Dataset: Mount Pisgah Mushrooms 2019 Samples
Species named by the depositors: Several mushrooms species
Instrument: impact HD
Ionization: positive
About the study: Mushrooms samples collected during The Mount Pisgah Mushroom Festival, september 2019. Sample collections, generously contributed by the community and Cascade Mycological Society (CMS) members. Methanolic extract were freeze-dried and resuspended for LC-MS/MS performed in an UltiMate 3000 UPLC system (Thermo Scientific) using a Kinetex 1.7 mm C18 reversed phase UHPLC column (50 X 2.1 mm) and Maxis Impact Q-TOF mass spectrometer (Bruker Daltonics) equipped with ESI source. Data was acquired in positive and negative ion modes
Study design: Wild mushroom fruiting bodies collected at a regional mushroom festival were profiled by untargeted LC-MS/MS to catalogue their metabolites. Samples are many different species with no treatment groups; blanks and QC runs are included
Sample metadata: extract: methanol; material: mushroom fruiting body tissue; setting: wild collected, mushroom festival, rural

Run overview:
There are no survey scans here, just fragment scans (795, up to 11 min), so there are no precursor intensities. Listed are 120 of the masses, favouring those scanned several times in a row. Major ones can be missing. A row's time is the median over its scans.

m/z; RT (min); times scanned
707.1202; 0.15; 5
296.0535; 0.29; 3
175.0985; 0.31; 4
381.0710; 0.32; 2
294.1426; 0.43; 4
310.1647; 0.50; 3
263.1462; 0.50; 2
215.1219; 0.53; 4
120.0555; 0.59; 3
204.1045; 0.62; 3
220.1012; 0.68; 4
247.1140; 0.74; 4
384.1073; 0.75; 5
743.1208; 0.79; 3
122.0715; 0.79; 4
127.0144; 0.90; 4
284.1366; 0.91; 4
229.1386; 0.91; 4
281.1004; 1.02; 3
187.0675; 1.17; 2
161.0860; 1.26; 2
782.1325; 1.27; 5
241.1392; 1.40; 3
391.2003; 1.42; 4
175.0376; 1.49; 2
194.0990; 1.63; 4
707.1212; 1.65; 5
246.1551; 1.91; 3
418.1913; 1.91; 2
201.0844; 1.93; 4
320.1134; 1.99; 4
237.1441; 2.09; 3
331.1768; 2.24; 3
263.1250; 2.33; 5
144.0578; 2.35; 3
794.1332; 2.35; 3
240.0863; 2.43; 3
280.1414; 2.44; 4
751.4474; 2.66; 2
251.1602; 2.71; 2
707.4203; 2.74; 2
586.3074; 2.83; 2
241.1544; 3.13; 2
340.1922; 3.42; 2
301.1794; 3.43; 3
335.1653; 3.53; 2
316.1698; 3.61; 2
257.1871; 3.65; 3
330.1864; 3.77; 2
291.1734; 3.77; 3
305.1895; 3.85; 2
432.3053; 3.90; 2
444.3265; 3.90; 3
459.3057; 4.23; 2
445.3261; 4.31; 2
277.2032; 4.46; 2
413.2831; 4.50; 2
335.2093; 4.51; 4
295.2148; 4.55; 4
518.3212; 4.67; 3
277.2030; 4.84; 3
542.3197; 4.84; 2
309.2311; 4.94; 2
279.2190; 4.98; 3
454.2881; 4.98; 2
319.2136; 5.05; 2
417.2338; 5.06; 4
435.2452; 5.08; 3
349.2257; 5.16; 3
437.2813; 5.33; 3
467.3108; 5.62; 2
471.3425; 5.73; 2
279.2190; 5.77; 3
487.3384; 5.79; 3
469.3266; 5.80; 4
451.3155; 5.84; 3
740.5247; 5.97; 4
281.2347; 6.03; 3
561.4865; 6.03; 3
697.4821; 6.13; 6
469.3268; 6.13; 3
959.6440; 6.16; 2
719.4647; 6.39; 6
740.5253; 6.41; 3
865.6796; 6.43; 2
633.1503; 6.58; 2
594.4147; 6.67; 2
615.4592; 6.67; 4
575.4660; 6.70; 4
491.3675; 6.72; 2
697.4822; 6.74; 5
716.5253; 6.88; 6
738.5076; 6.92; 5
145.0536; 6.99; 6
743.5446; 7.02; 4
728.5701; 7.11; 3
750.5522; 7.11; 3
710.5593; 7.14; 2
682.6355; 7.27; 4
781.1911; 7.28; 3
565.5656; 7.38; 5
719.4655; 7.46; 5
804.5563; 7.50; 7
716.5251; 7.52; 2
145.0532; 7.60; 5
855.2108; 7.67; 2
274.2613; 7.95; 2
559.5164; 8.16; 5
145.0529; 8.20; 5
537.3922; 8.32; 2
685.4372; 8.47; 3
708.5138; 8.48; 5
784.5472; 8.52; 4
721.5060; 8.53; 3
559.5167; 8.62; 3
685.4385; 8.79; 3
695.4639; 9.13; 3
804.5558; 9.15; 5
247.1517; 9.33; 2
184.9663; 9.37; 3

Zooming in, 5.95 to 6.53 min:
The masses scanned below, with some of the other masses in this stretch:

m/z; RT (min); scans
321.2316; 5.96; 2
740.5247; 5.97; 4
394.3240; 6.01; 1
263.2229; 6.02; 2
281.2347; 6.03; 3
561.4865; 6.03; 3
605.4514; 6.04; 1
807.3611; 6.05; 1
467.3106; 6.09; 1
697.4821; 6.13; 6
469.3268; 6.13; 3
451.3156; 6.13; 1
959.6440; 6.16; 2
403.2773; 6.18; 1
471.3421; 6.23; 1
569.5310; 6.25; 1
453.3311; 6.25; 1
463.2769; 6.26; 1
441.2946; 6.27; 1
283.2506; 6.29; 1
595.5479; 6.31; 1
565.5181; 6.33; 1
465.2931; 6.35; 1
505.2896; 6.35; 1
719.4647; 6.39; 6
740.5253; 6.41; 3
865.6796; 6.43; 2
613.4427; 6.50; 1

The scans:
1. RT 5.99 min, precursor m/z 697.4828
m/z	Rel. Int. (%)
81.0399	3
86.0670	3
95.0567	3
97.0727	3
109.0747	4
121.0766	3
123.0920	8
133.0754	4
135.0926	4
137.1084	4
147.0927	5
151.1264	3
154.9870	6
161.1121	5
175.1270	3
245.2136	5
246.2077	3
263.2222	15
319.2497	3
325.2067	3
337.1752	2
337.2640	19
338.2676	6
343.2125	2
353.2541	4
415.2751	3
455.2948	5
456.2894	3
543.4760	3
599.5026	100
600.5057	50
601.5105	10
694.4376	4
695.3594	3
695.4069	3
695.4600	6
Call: Peaks explained: 599.5026 C39H67O4+, 263.2222 C14H31O4+. Likely formula C39H69O8P ([M+H]+, ion C39H70O8P+).

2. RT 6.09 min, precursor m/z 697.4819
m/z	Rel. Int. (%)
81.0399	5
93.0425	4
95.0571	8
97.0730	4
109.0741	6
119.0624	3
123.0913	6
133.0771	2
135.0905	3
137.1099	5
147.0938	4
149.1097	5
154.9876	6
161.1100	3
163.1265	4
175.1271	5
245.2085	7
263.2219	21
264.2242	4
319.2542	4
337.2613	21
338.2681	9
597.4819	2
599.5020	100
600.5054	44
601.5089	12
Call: Fragment formulas: 599.5020 C39H67O4+, 263.2219 C14H31O4+. Likely formula C39H69O8P ([M+H]+, ion C39H70O8P+). Likely class: Glycerophospholipids.

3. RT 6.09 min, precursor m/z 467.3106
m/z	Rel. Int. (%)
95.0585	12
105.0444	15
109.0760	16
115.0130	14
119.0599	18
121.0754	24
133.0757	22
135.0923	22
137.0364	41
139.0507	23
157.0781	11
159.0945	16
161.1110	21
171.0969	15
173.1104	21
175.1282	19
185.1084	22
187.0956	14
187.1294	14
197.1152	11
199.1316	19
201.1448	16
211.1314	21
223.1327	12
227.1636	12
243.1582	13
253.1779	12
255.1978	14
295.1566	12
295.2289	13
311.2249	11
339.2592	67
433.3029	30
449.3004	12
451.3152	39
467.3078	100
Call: Precursor loses H2O to 449.3004. Low-mass fragments fit 133.0757 C8H9N2+, 121.0754 C7H9N2+, 119.0599 C7H7N2+, 109.0760 C6H9N2+, 105.0444 C6H5N2+.

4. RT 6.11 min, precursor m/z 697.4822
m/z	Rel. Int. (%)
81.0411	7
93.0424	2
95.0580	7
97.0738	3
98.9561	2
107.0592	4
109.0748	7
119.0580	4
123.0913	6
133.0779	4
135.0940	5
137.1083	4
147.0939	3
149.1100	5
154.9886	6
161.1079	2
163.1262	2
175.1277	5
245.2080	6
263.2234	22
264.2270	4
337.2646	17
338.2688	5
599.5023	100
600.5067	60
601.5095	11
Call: Fragment formulas: 599.5023 C39H67O4+, 154.9886 C6H4O3P+. Likely formula C39H69O8P ([M+H]+, ion C39H70O8P+). Likely class: Glycerophospholipids.

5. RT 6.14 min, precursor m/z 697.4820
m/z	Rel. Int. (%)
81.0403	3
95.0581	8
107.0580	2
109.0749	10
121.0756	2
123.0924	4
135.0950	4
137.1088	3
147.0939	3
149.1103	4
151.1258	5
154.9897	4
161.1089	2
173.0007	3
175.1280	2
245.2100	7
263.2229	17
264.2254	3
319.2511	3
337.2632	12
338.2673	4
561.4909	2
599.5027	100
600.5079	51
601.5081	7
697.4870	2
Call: Assigned product ions: 599.5027 C39H67O4+, 263.2229 C14H31O4+, 245.2100 C14H29O3+. Likely formula C39H69O8P ([M+H]+, ion C39H70O8P+). Likely class: Glycerophospholipids.

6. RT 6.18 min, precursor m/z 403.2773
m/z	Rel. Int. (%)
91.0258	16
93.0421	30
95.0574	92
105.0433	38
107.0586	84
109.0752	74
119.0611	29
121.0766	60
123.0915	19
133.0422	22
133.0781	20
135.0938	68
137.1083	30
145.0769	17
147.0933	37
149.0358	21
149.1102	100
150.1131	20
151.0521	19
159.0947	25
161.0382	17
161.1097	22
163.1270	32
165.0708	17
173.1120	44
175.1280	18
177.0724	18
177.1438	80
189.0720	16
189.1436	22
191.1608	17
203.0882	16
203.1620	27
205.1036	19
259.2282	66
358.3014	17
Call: Low-mass fragments fit 165.0708 C13H9+, 123.0915 C7H11N2+, 109.0752 C6H9N2+.

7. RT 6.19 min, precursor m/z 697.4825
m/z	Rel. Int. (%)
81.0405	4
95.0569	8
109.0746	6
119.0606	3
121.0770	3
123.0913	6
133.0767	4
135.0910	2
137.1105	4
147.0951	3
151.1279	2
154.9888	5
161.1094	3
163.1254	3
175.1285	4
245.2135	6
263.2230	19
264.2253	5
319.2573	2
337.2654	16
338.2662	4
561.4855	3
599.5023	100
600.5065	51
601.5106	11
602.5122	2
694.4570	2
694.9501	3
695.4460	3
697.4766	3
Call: Peaks explained: 599.5023 C39H67O4+, 263.2230 C14H31O4+, 154.9888 C6H4O3P+. Likely formula C39H69O8P ([M+H]+, ion C39H70O8P+).

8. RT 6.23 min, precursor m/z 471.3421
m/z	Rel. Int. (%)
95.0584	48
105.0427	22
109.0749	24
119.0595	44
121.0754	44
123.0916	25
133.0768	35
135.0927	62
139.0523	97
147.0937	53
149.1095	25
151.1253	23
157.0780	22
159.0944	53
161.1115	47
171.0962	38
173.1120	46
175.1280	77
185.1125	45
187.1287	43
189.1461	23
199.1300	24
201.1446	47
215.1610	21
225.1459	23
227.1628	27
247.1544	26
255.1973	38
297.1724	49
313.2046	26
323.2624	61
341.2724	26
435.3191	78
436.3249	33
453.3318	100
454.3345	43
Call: Precursor loses H2O to 453.3318, 2 H2O to 435.3191. Low-mass fragments fit 123.0916 C7H11N2+, 121.0754 C7H9N2+, 119.0595 C7H7N2+.

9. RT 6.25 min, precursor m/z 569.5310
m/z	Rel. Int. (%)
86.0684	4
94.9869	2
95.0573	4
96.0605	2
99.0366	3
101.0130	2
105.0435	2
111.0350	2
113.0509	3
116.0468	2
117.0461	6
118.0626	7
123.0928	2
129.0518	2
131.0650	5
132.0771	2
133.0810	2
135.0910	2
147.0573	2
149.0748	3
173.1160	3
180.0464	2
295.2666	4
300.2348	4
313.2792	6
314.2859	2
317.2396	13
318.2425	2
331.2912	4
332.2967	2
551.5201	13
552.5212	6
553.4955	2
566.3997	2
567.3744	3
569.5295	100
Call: Precursor loses H2O to 551.5201. Low-mass fragments fit 135.0910 C8H11N2+.

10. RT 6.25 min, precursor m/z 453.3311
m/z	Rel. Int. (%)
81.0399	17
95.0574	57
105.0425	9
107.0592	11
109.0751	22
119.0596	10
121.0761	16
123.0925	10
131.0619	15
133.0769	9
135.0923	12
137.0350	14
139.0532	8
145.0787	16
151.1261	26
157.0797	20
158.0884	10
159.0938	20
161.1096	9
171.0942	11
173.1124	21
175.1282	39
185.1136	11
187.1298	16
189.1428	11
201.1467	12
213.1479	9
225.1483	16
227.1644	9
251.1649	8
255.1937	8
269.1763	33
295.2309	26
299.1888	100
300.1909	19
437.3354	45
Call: Low-mass fragments fit 123.0925 C7H11N2+, 121.0761 C7H9N2+, 119.0596 C7H7N2+.

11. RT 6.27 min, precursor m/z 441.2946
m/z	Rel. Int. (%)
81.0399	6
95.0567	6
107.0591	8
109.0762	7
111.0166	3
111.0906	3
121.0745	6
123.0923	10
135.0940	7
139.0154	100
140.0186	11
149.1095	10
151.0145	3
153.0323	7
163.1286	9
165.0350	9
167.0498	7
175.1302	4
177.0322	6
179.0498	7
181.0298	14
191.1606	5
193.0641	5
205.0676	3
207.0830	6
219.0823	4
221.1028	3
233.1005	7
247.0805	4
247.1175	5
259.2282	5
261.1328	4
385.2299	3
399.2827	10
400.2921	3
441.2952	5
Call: Low-mass fragments fit 123.0923 C7H11N2+, 109.0762 C6H9N2+.

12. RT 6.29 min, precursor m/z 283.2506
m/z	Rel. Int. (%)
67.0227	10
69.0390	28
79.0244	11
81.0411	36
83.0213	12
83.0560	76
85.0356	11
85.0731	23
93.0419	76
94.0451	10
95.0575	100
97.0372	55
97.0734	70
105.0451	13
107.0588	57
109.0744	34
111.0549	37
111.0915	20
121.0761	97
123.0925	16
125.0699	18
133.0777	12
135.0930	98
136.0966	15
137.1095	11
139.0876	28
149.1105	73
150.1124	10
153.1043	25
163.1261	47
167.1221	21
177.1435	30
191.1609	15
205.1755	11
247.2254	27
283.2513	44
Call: Low-mass fragments fit 123.0925 C7H11N2+, 111.0915 C6H11N2+, 111.0549 C5H7N2O+.

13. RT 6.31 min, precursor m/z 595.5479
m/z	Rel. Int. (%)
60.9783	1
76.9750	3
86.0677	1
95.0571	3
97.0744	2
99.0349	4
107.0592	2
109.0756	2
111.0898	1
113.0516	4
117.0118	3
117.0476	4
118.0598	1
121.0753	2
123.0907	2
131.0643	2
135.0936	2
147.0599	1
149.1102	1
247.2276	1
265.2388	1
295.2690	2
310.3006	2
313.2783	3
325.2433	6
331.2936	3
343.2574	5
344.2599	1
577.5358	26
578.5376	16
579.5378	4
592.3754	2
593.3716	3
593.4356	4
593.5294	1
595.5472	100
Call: Precursor loses H2O to 577.5358. Low-mass fragments fit 121.0753 C7H9N2+, 109.0756 C6H9N2+.

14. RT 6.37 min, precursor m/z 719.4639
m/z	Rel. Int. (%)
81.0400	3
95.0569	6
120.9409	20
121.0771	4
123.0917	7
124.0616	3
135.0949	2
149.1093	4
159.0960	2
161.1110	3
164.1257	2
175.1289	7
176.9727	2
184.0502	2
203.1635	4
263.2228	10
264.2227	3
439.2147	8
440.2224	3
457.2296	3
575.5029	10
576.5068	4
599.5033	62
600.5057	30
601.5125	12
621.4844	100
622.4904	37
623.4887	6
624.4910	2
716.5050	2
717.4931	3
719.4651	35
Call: Precursor loses H3PO4 to 621.4844. Peaks explained: 621.4844 C39H66NaO4+, 599.5033 C37H68NaO4+, 263.2228 C14H31O4+. Tentatively the lipid PA 36:4 (C39H69O8P, [M+Na]+).

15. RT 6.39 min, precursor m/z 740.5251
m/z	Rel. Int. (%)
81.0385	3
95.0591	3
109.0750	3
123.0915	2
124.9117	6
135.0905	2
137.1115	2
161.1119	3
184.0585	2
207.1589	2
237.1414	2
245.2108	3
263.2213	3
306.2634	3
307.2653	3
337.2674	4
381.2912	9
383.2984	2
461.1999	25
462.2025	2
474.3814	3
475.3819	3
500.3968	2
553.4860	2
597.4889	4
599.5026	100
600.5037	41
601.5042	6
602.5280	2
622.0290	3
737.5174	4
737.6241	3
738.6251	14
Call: Level 3: PE 36:4 | C41H74NO8P | [M+H]+.

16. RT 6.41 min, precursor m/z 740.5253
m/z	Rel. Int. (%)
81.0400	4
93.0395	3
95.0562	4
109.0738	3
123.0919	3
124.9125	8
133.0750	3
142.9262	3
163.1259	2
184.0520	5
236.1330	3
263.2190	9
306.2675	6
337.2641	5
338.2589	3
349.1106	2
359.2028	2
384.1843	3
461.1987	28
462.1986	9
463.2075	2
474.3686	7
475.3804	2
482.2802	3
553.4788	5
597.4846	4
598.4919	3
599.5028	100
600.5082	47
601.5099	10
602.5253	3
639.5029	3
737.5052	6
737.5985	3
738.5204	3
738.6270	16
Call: Assigned product ions: 599.5028 C39H67O4+, 474.3686 C26H53NO4P+. phosphatidylethanolamine; PE 36:4; C41H74NO8P; [M+H]+.

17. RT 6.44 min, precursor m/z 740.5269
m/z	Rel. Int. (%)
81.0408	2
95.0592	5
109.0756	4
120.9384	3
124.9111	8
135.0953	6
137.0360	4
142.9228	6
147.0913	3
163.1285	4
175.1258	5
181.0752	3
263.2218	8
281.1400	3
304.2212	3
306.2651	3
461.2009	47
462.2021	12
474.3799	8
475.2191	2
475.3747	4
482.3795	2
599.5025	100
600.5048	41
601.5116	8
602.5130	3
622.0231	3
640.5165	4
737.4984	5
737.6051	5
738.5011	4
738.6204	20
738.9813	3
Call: Fragments: 599.5025 C39H67O4+, 263.2218 C14H31O4+. PE 36:4, C41H74NO8P, [M+H]+; phosphatidylethanolamine by its class-specific fragments.

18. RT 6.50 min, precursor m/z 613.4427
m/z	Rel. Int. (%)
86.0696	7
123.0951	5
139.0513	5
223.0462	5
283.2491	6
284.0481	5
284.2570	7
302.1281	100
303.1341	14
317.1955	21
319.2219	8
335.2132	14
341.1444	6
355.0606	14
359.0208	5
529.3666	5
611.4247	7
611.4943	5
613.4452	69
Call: Likely formula C36H62O6 ([M+Na]+, ion C36H62NaO6+). This scan alone may not settle the call.

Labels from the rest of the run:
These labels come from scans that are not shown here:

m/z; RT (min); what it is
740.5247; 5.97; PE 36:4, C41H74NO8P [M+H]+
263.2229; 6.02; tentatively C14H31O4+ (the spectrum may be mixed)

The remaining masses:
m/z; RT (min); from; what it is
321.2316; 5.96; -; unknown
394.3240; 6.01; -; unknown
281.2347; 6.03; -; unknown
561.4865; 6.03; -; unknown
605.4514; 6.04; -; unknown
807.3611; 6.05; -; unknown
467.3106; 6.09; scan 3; unknown
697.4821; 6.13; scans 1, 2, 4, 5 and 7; probably C39H69O8P [M+H]+
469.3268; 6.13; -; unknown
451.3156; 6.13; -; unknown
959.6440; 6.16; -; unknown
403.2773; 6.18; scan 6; unknown
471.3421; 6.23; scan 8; unknown
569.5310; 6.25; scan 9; unknown
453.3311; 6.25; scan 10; unknown
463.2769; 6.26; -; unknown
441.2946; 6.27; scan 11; unknown
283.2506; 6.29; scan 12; unknown
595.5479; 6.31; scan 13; unknown
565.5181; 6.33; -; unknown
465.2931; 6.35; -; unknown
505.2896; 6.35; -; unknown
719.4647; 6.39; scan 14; tentatively PA 36:4, C39H69O8P [M+Na]+
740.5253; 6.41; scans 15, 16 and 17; PE 36:4, C41H74NO8P [M+H]+
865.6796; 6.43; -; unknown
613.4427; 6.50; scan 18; probably C36H62O6 [M+Na]+